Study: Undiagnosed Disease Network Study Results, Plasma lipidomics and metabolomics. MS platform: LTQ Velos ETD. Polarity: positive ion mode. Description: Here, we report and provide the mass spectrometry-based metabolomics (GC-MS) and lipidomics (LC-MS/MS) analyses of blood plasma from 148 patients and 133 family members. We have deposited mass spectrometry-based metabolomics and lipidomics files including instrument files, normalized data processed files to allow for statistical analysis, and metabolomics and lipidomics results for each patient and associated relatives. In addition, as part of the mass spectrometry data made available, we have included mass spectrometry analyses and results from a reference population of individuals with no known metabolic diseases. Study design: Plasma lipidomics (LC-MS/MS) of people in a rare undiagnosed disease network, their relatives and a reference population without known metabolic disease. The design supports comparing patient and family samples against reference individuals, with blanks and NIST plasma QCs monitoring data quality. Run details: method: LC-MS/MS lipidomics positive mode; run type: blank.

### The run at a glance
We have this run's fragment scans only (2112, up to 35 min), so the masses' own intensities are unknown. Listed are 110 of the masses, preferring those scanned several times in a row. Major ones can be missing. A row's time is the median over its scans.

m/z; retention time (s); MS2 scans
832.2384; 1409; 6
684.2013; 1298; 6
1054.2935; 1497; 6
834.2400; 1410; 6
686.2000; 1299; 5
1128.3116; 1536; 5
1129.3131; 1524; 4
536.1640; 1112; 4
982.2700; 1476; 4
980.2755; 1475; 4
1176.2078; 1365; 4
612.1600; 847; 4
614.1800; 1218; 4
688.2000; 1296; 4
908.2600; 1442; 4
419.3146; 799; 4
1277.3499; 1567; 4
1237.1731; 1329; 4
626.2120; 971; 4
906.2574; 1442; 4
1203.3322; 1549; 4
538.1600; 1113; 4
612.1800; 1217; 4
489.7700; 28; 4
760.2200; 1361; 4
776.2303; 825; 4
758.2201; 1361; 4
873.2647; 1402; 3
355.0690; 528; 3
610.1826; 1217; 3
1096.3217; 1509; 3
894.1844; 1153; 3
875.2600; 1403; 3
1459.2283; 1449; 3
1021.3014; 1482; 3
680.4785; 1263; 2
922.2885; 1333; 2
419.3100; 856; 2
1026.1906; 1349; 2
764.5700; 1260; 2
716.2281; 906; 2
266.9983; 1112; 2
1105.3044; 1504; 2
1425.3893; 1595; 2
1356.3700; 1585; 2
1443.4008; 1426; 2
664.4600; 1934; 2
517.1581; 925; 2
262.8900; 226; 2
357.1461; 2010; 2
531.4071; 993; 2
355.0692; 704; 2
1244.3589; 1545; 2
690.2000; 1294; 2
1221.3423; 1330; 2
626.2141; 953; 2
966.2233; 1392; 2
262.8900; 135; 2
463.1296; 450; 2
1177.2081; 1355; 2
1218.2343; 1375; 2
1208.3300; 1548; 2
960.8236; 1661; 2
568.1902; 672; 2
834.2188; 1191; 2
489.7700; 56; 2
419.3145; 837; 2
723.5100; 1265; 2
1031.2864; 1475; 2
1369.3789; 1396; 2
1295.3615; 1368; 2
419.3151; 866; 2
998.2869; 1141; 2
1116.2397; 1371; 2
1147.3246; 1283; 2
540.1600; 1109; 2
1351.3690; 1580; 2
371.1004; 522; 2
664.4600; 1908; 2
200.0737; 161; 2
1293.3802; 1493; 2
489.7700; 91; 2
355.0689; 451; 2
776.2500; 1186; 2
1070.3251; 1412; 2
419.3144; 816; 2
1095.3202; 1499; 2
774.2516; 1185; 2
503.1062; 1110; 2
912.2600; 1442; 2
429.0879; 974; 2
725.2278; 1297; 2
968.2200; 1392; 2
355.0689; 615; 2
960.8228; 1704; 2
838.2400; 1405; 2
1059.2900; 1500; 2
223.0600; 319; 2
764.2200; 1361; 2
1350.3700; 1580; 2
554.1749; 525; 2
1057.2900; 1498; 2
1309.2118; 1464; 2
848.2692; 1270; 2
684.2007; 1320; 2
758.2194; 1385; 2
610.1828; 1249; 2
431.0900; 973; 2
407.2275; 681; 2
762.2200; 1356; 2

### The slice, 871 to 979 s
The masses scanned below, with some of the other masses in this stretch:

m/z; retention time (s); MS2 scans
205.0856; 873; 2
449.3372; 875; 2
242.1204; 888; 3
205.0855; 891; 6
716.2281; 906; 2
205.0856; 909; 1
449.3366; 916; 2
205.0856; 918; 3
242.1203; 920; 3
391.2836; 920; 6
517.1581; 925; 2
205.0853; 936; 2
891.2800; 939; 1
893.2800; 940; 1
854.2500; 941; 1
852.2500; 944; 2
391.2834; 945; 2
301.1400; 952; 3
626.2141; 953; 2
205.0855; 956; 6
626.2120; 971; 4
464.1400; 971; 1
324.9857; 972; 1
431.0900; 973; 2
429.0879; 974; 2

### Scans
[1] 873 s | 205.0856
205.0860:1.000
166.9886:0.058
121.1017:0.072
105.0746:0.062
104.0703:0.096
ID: Ion formula probably C12H13O3+. A better scan would help confirm this.

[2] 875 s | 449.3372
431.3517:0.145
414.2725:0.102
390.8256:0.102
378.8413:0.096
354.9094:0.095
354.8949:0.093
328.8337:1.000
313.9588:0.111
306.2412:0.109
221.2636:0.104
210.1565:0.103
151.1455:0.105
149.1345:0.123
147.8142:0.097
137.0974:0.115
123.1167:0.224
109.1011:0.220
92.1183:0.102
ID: Ion formula probably C26H45N2O4+. A better scan would help confirm this.

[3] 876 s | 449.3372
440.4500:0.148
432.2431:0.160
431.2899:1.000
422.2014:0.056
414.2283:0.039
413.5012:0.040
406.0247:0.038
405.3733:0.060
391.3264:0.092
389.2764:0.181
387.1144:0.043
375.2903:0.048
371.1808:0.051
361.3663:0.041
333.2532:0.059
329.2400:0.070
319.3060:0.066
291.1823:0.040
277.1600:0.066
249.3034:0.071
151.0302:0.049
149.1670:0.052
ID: Ion formula probably C26H45N2O4+. A better scan would help confirm this. Much of the strong signal is not assigned to this ion.

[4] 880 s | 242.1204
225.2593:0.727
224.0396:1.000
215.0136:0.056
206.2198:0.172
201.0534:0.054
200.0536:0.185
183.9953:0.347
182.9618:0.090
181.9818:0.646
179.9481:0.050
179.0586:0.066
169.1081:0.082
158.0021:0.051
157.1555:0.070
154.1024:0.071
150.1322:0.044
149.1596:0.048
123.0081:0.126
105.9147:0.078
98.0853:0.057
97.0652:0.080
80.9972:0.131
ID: Ion formula probably C12H20NO2S+. A better scan would help confirm this. Much of the strong signal is not assigned to this ion.

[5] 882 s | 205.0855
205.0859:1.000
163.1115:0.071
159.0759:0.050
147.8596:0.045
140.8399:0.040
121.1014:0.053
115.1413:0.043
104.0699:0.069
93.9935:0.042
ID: Ion formula probably C12H13O3+. A better scan would help confirm this.

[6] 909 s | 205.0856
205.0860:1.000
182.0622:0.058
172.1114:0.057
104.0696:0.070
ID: Composition C12H13O3+; not identified further. A better scan would help confirm this.

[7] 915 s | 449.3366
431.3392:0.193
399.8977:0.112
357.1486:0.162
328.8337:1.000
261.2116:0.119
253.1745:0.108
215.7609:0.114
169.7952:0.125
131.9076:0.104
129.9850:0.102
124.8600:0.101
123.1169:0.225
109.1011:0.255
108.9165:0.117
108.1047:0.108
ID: Ion formula probably C26H45N2O4+. A better scan would help confirm this.

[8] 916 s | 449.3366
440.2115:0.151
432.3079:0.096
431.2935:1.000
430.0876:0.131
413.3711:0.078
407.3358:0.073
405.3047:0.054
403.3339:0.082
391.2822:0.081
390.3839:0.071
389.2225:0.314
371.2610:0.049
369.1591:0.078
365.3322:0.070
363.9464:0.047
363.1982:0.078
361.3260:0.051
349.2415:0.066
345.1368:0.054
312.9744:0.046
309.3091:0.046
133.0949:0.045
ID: Ion formula probably C26H45N2O4+. Much of the strong signal is not assigned to this ion.

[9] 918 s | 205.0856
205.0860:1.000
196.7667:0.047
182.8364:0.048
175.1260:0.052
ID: Ion formula probably C12H13O3+. A better scan would help confirm this.

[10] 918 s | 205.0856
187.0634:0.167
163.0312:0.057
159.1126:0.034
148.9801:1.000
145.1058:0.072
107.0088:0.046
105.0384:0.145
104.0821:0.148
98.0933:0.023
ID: Ion formula probably C12H13O3+. A better scan would help confirm this. Much of the strong signal is not assigned to this ion.

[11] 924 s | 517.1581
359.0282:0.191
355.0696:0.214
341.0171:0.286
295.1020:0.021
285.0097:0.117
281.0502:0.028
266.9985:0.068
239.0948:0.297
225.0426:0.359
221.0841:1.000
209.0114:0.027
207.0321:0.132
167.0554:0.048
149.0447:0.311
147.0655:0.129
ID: Reads as siloxane background ion.

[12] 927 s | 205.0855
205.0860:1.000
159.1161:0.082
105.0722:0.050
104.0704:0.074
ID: Ion formula probably C12H13O3+. A better scan would help confirm this.

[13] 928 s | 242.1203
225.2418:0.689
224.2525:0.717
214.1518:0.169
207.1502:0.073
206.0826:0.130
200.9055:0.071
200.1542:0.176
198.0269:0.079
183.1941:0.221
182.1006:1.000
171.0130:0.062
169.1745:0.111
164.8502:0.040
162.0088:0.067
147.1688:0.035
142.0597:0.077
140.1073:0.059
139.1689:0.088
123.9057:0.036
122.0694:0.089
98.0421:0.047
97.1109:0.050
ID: Neutral losses: C2H4O2 to 182.1006. Fragment formulas: 182.1006 C10H16NS+, 140.1073 C8H14NO+. Ion formula probably C12H20NO2S+. Much of the strong signal is not assigned to this ion.

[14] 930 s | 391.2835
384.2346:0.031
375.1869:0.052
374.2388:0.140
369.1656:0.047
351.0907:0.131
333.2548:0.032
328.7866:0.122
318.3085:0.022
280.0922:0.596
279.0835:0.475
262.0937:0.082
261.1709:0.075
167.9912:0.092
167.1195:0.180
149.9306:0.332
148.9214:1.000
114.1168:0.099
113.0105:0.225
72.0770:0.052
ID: Ion formula probably C24H39O4+. A better scan would help confirm this. Much of the strong signal is not assigned to this ion.

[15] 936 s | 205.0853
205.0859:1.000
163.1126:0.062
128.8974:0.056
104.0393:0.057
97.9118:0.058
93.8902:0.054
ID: Ion formula probably C12H13O3+. A better scan would help confirm this.

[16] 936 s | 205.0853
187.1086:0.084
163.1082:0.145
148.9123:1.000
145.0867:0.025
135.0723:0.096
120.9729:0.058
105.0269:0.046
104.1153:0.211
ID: Ion formula probably C12H13O3+. A better scan would help confirm this. Much of the strong signal is not assigned to this ion.

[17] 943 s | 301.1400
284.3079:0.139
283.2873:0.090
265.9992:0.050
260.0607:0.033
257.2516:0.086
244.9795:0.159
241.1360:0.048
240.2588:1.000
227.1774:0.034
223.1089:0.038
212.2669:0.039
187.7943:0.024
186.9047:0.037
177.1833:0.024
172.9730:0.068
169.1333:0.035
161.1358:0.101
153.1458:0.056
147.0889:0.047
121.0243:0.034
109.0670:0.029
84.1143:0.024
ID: Ion formula probably C16H22NaO4+. A better scan would help confirm this.

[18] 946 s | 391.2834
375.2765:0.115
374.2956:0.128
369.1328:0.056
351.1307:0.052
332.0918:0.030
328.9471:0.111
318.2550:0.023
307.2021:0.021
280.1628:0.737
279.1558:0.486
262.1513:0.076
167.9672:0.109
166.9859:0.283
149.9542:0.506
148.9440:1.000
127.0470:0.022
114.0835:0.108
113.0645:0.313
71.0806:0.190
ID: Ion formula probably C24H39O4+. Much of the strong signal is not assigned to this ion.

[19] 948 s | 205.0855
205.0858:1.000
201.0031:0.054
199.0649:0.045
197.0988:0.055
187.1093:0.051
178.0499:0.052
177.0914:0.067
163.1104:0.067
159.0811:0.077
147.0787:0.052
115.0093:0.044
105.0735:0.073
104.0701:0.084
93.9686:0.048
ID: Neutral losses: CO to 177.0914, CH2O2 to 159.0811. Ion formula probably C12H13O3+.

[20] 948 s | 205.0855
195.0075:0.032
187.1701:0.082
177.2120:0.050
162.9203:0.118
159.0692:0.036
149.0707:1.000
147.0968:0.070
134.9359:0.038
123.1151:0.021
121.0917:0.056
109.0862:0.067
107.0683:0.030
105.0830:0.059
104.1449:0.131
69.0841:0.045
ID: Ion formula probably C12H13O3+. A better scan would help confirm this. Much of the strong signal is not assigned to this ion.

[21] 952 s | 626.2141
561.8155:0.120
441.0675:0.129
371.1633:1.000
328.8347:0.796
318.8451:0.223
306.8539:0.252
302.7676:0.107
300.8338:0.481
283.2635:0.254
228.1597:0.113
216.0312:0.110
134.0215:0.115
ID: Reads as siloxane background ion. A better scan would help confirm this.

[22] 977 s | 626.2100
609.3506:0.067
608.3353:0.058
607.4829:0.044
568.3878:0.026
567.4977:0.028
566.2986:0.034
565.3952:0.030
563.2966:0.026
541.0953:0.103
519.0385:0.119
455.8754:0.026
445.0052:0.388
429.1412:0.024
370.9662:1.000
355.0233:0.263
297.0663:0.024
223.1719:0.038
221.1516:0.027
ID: Reads as siloxane background ion. A better scan would help confirm this.

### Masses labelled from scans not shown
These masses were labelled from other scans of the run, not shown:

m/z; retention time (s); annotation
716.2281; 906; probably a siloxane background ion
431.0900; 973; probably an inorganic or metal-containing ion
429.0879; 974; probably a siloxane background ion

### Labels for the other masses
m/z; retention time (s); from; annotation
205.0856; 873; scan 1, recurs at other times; tentatively C12H13O3+ (perhaps background, or a peak's tail)
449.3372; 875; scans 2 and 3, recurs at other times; tentatively C26H45N2O4+ (perhaps background, or a peak's tail)
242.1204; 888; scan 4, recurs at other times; tentatively C12H20NO2S+ (the spectrum may be mixed) (perhaps background, or a peak's tail)
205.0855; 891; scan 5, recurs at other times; tentatively C12H13O3+ (perhaps background, or a peak's tail)
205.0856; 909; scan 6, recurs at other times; probably C12H13O3+ (perhaps background, or a peak's tail)
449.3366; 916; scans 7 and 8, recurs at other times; tentatively C26H45N2O4+ (perhaps background, or a peak's tail)
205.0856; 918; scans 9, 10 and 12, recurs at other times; tentatively C12H13O3+ (perhaps background, or a peak's tail)
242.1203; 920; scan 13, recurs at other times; tentatively C12H20NO2S+ (the spectrum may be mixed) (perhaps background, or a peak's tail)
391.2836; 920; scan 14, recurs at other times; tentatively C24H39O4+ (the spectrum may be mixed) (perhaps background, or a peak's tail)
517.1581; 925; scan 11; probably a siloxane background ion
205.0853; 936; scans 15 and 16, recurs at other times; tentatively C12H13O3+ (perhaps background, or a peak's tail)
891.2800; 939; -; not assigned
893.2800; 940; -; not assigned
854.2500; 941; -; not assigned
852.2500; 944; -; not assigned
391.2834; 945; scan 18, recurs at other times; tentatively C24H39O4+ (the spectrum may be mixed) (perhaps background, or a peak's tail)
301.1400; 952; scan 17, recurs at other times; tentatively C16H22NaO4+ (perhaps background, or a peak's tail)
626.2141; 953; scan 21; probably a siloxane background ion
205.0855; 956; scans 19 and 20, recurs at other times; tentatively C12H13O3+ (perhaps background, or a peak's tail)
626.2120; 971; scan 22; probably a siloxane background ion
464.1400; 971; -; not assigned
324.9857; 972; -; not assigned